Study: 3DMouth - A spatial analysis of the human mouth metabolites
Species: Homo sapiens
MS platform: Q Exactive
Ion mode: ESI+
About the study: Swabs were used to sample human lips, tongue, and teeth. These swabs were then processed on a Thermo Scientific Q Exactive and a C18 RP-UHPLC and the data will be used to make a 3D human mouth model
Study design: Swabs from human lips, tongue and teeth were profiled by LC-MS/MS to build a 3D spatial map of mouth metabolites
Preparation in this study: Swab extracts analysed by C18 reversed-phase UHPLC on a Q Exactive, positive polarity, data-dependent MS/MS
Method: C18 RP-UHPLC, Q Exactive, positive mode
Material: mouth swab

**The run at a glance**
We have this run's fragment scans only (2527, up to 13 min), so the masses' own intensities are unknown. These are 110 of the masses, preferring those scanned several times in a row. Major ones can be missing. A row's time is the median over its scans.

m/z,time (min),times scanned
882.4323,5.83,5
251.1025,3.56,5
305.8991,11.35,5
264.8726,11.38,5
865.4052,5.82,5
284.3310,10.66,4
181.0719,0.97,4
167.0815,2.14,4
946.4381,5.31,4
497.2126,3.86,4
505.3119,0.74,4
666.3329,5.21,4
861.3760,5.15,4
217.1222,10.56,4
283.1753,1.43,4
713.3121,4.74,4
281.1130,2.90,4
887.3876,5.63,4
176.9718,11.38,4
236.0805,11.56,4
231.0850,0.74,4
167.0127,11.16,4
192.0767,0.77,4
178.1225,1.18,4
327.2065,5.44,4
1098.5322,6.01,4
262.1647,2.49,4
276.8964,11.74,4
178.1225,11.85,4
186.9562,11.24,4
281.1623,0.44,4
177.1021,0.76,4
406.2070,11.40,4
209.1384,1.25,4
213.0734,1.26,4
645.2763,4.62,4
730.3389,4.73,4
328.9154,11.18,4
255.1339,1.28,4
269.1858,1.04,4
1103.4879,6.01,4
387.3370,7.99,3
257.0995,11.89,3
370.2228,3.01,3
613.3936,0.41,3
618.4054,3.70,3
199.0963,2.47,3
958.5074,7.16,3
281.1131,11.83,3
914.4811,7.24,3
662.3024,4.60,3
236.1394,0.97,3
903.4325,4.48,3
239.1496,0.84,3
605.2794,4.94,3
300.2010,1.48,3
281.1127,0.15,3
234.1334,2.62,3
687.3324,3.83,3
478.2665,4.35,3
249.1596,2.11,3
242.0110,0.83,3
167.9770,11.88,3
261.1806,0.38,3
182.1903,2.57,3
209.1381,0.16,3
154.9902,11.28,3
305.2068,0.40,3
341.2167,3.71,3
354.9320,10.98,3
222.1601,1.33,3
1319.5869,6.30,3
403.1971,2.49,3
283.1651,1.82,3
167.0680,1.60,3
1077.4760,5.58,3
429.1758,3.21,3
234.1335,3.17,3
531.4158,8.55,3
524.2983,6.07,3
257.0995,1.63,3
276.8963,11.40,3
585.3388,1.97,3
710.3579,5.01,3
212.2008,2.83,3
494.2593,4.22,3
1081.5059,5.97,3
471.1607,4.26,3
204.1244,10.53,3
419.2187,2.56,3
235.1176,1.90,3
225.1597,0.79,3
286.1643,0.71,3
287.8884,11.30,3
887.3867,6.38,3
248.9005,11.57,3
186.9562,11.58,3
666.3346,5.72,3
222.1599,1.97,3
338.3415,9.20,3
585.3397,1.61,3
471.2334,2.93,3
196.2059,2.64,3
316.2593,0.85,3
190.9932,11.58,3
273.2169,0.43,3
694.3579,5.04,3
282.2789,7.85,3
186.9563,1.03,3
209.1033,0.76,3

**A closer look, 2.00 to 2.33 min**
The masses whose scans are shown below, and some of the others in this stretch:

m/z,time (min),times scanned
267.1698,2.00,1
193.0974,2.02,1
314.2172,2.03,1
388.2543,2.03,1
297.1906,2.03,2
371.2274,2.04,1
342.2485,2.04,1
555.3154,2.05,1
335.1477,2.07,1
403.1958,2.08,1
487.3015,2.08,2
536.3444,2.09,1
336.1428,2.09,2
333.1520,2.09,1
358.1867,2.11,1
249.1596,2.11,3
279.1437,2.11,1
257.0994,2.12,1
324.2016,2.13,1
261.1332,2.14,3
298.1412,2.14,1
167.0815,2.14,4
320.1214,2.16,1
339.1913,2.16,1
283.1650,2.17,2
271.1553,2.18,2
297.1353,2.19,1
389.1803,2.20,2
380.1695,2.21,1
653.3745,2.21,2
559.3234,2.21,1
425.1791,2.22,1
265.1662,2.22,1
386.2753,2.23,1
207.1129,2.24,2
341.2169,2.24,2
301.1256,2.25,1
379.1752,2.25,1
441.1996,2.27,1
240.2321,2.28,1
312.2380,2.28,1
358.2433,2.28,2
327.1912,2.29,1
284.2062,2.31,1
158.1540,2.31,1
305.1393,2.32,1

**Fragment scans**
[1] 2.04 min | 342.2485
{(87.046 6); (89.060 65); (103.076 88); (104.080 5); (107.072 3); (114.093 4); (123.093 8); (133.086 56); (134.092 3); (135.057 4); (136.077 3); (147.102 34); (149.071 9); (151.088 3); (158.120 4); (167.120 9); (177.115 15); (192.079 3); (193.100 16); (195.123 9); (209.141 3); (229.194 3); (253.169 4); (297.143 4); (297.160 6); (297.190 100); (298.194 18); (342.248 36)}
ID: Ion C15H36NO7+, likely [M+NH4]+ of C15H32O7; structure open. This scan alone may not settle the call. (p = 0.71).
Assigned peaks:
  87.046 = C4H7O2+
  89.060 = C4H9O2+
  103.076 = C5H11O2+
  133.086 = C6H13O3+
  147.102 = C7H15O3+
  195.123 = C8H19O5+
  297.190 = C13H29O7+ (loss of C2H7N)
  342.248 = precursor

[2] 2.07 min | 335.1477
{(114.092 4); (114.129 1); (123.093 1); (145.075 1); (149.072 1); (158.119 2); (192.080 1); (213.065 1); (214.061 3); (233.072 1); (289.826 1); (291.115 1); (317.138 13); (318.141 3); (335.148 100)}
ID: Ion C13H28KO7+, likely [M+K]+ of C13H28O7; structure open. Another ion of the same compound would help confirm this. (p = 0.87).
Assigned peaks:
  149.072 = C8H14K+
  317.138 = C13H26KO6+ (loss of H2O)
  335.148 = precursor

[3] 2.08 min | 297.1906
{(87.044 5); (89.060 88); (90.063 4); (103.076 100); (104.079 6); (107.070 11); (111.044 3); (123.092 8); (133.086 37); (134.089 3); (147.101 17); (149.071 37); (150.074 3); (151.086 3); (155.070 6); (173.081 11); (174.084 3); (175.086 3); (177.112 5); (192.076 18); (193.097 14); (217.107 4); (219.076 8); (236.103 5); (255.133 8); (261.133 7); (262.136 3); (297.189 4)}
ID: Appears at about the same time as scan 2, and the two masses fit one molecule, C13H28O7, as [M+K]+ there and [M+H]+ here. [M+H]+ of C13H28O7; a weak lead is hexaethylene glycol monomethyl ether, COCCOCCOCCOCCOCCOCCO or something close to it. (p = 0.52).
Possible structures for C13H28O7 [M+H]+ (probability):
  hexaethylene glycol monomethyl ether, COCCOCCOCCOCCOCCOCCO (0.44)
  none of these (0.56)
Assigned peaks:
  87.044 = C4H7O2+
  89.060 = C4H9O2+
  103.076 = C5H11O2+
  107.070 = C4H11O3+
  133.086 = C6H13O3+
  147.101 = C7H15O3+
  177.112 = C8H17O4+
  297.189 = precursor

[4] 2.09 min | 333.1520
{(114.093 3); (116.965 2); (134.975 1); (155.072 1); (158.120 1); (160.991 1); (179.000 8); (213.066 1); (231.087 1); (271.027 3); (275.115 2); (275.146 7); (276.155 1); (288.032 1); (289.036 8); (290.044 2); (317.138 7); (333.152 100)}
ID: Likely metal adduct ion. (p = 0.55)

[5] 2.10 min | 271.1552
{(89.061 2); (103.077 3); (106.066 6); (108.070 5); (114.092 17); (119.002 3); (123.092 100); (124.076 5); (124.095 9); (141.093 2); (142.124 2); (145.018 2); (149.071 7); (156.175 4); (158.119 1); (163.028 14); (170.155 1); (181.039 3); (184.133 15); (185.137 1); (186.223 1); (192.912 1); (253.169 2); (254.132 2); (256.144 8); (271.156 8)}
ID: Ion formula probably C15H19N4O+. (p = 0.54).
Possible structures for C15H18N4O [M+H]+ (probability):
  1,3-bis(5-amino-2-methylphenyl)urea, Cc1ccc(N)cc1NC(=O)Nc1cc(N)ccc1C (0.23)
  1,3-bis(3-amino-4-methylphenyl)urea, Cc1ccc(NC(=O)Nc2ccc(C)c(N)c2)cc1N (0.07)
  none of these (0.70)
Assigned peaks:
  106.066 = C7H8N+
  114.092 = C6H12NO+
  123.092 = C7H11N2+
  124.076 = C7H10NO+
  149.071 = C8H9N2O+
  271.156 = precursor

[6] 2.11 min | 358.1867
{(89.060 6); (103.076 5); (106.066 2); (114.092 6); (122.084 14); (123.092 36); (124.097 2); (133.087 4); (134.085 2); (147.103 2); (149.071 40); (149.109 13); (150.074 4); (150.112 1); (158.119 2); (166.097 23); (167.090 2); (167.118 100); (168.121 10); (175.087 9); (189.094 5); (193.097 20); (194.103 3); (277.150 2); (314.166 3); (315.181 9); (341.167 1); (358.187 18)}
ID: Ion C18H24N5O3+, likely [M+H]+ of C18H23N5O3; structure open. (p = 0.87).
Assigned peaks:
  103.076 = C5H11O2+
  114.092 = C6H12NO+
  123.092 = C7H11N2+
  149.071 = C8H9N2O+
  149.109 = C9H13N2+
  166.097 = C8H12N3O+
  167.118 = C9H15N2O+
  175.087 = C10H11N2O+
  193.097 = C10H13N2O2+
  315.181 = C17H23N4O2+ (loss of HNCO)
  358.187 = precursor

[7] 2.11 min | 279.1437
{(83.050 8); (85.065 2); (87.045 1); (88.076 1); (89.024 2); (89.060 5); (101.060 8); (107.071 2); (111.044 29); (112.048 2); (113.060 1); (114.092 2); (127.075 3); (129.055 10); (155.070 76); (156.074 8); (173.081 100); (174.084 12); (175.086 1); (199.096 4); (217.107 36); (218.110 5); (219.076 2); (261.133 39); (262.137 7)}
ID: [M+H]+ of C12H22O7; a weak lead is O=C(CCCCC(=O)OCCOCCO)OCCO or something close to it. (p = 0.52). Class: Fatty Acyls.
Possible structures for C12H22O7 [M+H]+ (probability):
  O=C(CCCCC(=O)OCCOCCO)OCCO (0.27)
  6-[2-[2-(2-hydroxyethoxy)ethoxy]ethoxy]-6-oxohexanoic acid, O=C(O)CCCCC(=O)OCCOCCOCCO (0.03)
  none of these (0.70)
Assigned peaks:
  83.050 = C5H7O+
  89.060 = C4H9O2+
  101.060 = C5H9O2+
  111.044 = C6H7O2+
  129.055 = C6H9O3+
  173.081 = C8H13O4+
  217.107 = C10H17O5+ (loss of C2H6O2)
  261.133 = C12H21O6+ (loss of H2O)

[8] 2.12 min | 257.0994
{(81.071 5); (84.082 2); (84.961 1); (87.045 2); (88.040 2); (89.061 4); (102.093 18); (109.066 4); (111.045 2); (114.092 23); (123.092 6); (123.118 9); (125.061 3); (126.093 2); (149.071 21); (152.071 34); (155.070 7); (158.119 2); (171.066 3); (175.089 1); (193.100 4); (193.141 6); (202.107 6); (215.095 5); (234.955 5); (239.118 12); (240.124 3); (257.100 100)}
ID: Ion formula probably C10H18NaO6+. Another ion of the same compound would help confirm this. Some main peaks are unassigned, so the spectrum may be mixed.

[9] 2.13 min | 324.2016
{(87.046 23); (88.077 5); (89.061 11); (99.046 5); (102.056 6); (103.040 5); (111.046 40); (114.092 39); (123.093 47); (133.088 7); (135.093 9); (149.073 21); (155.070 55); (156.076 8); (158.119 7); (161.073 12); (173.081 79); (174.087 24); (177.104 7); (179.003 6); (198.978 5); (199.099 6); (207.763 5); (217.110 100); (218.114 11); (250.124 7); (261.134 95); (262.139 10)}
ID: Composition C14H30NO7+; not identified further. (p = 0.97).
Assigned peaks:
  87.046 = C4H7O2+
  89.061 = C4H9O2+
  99.046 = C5H7O2+
  103.040 = C4H7O3+
  111.046 = C6H7O2+
  133.088 = C6H13O3+
  158.119 = C8H16NO2+
  173.081 = C8H13O4+
  261.134 = C12H21O6+

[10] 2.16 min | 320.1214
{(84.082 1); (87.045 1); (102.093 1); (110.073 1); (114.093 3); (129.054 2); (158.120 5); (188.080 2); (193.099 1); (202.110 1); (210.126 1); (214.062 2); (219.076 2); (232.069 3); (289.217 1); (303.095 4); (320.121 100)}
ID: Ion C13H19N3NaO5+, likely [M+Na]+ of C13H19N3O5; structure open. (p = 0.77).
Assigned peaks:
  84.082 = C5H10N+
  87.045 = C4H7O2+
  102.093 = C5H12NO+
  114.093 = C6H12NO+
  158.120 = C8H16NO2+
  188.080 = C8H11N3NaO+
  193.099 = C10H13N2O2+
  202.110 = C9H16NO4+
  214.062 = C11H8N3O2+
  232.069 = C9H11N3NaO3+ (loss of C4H8O2)
  303.095 = C13H16N2NaO5+ (loss of NH3)
  320.121 = precursor

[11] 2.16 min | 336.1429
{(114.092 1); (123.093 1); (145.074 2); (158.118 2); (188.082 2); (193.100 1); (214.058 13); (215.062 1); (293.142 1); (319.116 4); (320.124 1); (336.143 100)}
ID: Ion C16H19N5NaO2+, likely [M+Na]+ of C16H19N5O2; structure open. (p = 0.89).
Assigned peaks:
  114.092 = C6H12NO+
  123.093 = C7H11N2+
  158.118 = C8H16NO2+
  214.058 = C9H9N3NaO2+
  319.116 = C16H16N4NaO2+ (loss of NH3)
  336.143 = precursor

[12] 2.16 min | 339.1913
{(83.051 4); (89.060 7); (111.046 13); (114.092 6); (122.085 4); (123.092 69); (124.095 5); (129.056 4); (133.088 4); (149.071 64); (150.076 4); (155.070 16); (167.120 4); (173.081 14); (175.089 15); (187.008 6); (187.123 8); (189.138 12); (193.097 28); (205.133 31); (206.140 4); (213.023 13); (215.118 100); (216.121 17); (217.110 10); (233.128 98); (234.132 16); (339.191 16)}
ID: Ion C17H27N2O5+, likely [M+H]+ of C17H26N2O5; structure open. (p = 0.79).
Assigned peaks:
  111.046 = C6H7O2+
  114.092 = C6H12NO+
  123.092 = C7H11N2+
  129.056 = C6H9O3+
  149.071 = C8H9N2O+
  173.081 = C8H13O4+
  175.089 = C10H11N2O+
  187.123 = C12H15N2+
  189.138 = C12H17N2+
  193.097 = C10H13N2O2+
  205.133 = C12H17N2O+
  233.128 = C13H17N2O2+
  339.191 = precursor

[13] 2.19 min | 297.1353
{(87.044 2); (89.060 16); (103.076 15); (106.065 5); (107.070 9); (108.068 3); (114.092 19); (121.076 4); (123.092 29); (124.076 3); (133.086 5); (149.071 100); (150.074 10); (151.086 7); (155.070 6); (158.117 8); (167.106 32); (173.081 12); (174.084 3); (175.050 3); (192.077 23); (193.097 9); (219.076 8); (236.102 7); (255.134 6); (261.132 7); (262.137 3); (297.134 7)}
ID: Possibly a dimer of the ion at 149.071. Fragments with one fitting formula: 107.070 C4H11O3+, 89.060 C4H9O2+. Formula: undetermined. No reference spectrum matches.

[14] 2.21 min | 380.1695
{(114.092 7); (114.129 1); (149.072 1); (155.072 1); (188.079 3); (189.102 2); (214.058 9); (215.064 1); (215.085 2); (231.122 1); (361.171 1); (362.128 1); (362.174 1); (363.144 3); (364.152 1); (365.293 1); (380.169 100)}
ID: Ion formula probably C18H23N5NaO3+. (p = 0.67).
Assigned peaks:
  114.092 = C6H12NO+
  114.129 = C7H16N+
  149.072 = C8H9N2O+
  214.058 = C9H9N3NaO2+
  363.144 = C18H20N4NaO3+ (loss of NH3)
  380.169 = precursor

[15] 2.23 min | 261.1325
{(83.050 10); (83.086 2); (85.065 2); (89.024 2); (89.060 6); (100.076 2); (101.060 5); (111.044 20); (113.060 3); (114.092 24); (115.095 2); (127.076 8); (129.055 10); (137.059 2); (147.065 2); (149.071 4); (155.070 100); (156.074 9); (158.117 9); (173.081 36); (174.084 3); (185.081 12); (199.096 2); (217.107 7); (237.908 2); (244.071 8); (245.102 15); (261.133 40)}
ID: Probably not a sample metabolite as such: magnesium adduct ion, MgC12H19N3O2+. (p = 0.65)

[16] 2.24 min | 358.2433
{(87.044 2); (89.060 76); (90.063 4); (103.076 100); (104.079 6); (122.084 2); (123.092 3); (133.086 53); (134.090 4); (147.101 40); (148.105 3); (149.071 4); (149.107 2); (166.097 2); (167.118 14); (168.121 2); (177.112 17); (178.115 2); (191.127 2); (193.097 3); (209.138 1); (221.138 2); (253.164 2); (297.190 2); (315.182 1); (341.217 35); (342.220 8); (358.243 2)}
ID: Likely COCCOCCOCCOCCOCCOCCOCCO (C15H32O8, [M+NH4]+). (p = 0.76).
Possible structures for C15H32O8 [M+NH4]+ (probability):
  COCCOCCOCCOCCOCCOCCOCCO (0.76)
  none of these (0.24)
Assigned peaks:
  89.060 = C4H9O2+
  103.076 = C5H11O2+ (piece *CCOCCOC)
  133.086 = C6H13O3+
  147.101 = C7H15O3+ (piece *CCOCCOCCOC)
  177.112 = C8H17O4+
  341.217 = C15H33O8+ (loss of NH3)
  358.243 = precursor

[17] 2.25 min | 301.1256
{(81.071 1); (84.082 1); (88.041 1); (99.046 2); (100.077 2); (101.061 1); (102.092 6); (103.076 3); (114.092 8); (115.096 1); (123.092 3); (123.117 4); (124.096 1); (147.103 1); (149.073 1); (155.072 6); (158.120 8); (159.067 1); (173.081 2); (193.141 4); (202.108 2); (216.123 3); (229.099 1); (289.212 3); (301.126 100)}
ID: Composition C12H22NaO7+; not identified further. Another ion of the same compound would help confirm this.

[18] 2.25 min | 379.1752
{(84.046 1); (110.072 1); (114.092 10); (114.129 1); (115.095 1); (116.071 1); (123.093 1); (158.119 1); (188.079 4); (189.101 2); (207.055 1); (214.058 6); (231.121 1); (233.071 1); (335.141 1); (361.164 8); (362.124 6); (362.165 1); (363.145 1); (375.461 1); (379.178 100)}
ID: Elutes with scan 16, and the two masses fit one molecule, C15H32O8, as [M+NH4]+ there and [M+K]+ here. Going by this scan only: Ion formula probably C19H24N4NaO3+. (p = 0.61).
Assigned peaks:
  84.046 = C4H6NO+
  110.072 = C5H8N3+
  114.092 = C6H12NO+
  114.129 = C7H16N+
  116.071 = C5H10NO2+
  123.093 = C7H11N2+
  158.119 = C8H16NO2+
  188.079 = C8H11N3NaO+
  214.058 = C9H9N3NaO2+
  231.121 = C10H16N4NaO+
  233.071 = C13H10N2NaO+
  335.141 = C18H20N2NaO3+ (loss of CH4N2)
  361.164 = C19H22N4NaO2+ (loss of H2O)
  363.145 = C18H20N4NaO3+ (loss of CH4)
  379.178 = precursor

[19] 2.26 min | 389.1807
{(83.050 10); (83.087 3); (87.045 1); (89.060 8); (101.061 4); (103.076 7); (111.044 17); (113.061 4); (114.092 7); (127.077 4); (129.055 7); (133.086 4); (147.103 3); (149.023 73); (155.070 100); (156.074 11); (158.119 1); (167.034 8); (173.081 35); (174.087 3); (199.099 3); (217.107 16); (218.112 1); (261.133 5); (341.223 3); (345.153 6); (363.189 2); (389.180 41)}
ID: Tentatively 1,4,7,14,17-pentaoxacyclotricosane-8,13,18,23-tetrone, O=C1CCCCC(=O)OCCOC(=O)CCCCC(=O)OCCOCCO1 (C18H28O9, [M+H]+). (p = 0.65).
Possible structures for C18H28O9 [M+H]+ (probability):
  1,4,7,14,17-pentaoxacyclotricosane-8,13,18,23-tetrone, O=C1CCCCC(=O)OCCOC(=O)CCCCC(=O)OCCOCCO1 (0.65)
  none of these (0.35)
Assigned peaks:
  83.050 = C5H7O+
  89.060 = C4H9O2+
  103.076 = C5H11O2+
  111.044 = C6H7O2+
  127.077 = C7H11O2+
  129.055 = C6H9O3+
  133.086 = C6H13O3+
  149.023 = C8H5O3+
  167.034 = C8H7O4+
  173.081 = C8H13O4+
  217.107 = C10H17O5+
  261.133 = C12H21O6+
  345.153 = C16H25O8+ (loss of C2H4O)
  389.180 = precursor

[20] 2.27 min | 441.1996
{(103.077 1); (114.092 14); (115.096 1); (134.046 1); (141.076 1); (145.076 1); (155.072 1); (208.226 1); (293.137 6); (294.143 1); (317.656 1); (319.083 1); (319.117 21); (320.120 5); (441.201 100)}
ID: Ion C23H26N6NaO2+, likely [M+Na]+ of C23H26N6O2; structure open. (p = 0.83). Class: Benzene and substituted derivatives. Another ion of the same compound would help confirm this.
Assigned peaks:
  114.092 = C6H12NO+
  293.137 = C15H18N4NaO+
  441.201 = precursor

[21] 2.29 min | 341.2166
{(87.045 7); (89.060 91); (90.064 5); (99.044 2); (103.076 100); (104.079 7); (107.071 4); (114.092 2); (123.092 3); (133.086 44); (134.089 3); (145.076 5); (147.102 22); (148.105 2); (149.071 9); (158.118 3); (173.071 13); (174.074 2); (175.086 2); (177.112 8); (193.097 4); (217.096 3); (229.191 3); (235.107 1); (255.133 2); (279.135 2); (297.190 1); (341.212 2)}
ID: Comes out with scan 16, and the two masses fit one molecule, C15H32O8, as [M+NH4]+ there and [M+H]+ here. [M+H]+ of C15H32O8; a weak lead is COCCOCCOCCOCCOCCOCCOCCO or something close to it. (p = 0.52).
Possible structures for C15H32O8 [M+H]+ (probability):
  COCCOCCOCCOCCOCCOCCOCCO (0.40)
  none of these (0.60)
Assigned peaks:
  87.045 = C4H7O2+
  89.060 = C4H9O2+
  103.076 = C5H11O2+
  107.071 = C4H11O3+
  133.086 = C6H13O3+
  147.102 = C7H15O3+
  177.112 = C8H17O4+

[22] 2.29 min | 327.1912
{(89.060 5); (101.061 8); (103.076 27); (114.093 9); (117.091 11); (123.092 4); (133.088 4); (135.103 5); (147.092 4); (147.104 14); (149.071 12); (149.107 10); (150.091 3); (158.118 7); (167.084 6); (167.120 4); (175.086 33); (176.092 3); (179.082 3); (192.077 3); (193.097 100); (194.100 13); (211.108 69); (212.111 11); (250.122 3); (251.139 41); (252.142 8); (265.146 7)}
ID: Fragments with one fitting formula: 89.060 C4H9O2+. Ranked ion formulas (unconfirmed): C16H27N2O5+, score 0.33. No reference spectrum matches.

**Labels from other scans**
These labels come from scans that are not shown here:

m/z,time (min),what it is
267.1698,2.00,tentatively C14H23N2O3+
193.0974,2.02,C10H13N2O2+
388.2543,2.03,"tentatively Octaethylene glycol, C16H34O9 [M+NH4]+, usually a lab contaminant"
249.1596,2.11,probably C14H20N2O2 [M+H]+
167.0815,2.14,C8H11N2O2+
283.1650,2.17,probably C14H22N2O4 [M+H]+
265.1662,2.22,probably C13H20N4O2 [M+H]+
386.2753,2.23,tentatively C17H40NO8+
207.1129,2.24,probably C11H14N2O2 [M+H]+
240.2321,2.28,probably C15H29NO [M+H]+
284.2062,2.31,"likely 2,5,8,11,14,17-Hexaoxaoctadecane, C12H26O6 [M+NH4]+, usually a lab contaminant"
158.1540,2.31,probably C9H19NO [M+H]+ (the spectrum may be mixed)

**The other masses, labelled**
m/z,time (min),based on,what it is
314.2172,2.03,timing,"probably [M+NH4]+ of the molecule that gives 297.1906 (tentatively hexaethylene glycol monomethyl ether or an isomer), usually a lab contaminant"
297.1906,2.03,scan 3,"tentatively hexaethylene glycol monomethyl ether or an isomer, C13H28O7 [M+H]+, usually a lab contaminant"
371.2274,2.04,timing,"probably [M+H]+ of the molecule that gives 388.2543 (tentatively Octaethylene glycol), usually a lab contaminant"
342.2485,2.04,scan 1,probably C15H32O7 [M+NH4]+
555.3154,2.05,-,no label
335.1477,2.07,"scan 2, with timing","probably [M+K]+ of the molecule that gives 297.1906 (tentatively hexaethylene glycol monomethyl ether or an isomer), usually a lab contaminant"
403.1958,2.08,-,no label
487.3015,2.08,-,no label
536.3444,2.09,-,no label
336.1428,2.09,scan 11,probably C16H19N5O2 [M+Na]+
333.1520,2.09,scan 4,probably a metal adduct ion
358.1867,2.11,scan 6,probably C18H23N5O3 [M+H]+
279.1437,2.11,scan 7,"tentatively O=C(CCCCC(=O)OCCOCCO)OCCO or an isomer, C12H22O7 [M+H]+, usually a lab contaminant"
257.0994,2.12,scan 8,tentatively C10H18NaO6+ (the spectrum may be mixed)
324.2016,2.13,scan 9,C14H30NO7+
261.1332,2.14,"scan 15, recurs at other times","probably a magnesium adduct ion (perhaps background, or a peak's tail)"
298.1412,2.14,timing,probably [M+H]+ of the molecule that gives 320.1214 (C13H19N3O5)
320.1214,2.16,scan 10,probably C13H19N3O5 [M+Na]+
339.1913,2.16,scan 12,probably C17H26N2O5 [M+H]+
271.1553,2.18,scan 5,tentatively C15H19N4O+
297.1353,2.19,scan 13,no label
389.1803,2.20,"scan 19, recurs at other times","tentatively 1,4,7,14,17-pentaoxacyclotricosane-8,13,18,23-tetrone, C18H28O9 [M+H]+, usually a lab contaminant (perhaps background, or a peak's tail)"
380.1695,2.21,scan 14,tentatively C18H23N5NaO3+
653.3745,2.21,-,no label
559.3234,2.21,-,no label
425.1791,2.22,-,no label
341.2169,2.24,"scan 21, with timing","probably [M+H]+ of the molecule that gives 358.2433 (likely COCCOCCOCCOCCOCCOCCOCCO), usually a lab contaminant"
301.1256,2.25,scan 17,probably C12H22NaO7+
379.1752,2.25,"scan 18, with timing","tentatively C19H24N4NaO3+, though it may just be [M+K]+ of the molecule that gives 358.2433 (likely COCCOCCOCCOCCOCCOCCOCCO), usually a lab contaminant"
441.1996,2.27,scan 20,probably C23H26N6O2 [M+Na]+
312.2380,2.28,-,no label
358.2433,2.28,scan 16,"likely COCCOCCOCCOCCOCCOCCOCCO, C15H32O8 [M+NH4]+, usually a lab contaminant"
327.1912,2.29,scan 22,no label
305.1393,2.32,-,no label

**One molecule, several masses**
- At 2.03 min, 2 masses probably come from one molecule, tentatively Octaethylene glycol (C16H34O9), usually a lab contaminant: 388.2543 [M+NH4]+ and 371.2274 [M+H]+.
- At 2.03 min, 3 masses probably come from one molecule, tentatively hexaethylene glycol monomethyl ether or an isomer (C13H28O7), usually a lab contaminant: 297.1906 [M+H]+, 314.2172 [M+NH4]+ and 335.1477 [M+K]+.
- At 2.16 min, 2 masses probably come from one molecule, C13H19N3O5: 320.1214 [M+Na]+ and 298.1412 [M+H]+.
- At 2.28 min, 2 masses probably come from one molecule, likely COCCOCCOCCOCCOCCOCCOCCO (C15H32O8), usually a lab contaminant: 358.2433 [M+NH4]+ and 341.2169 [M+H]+.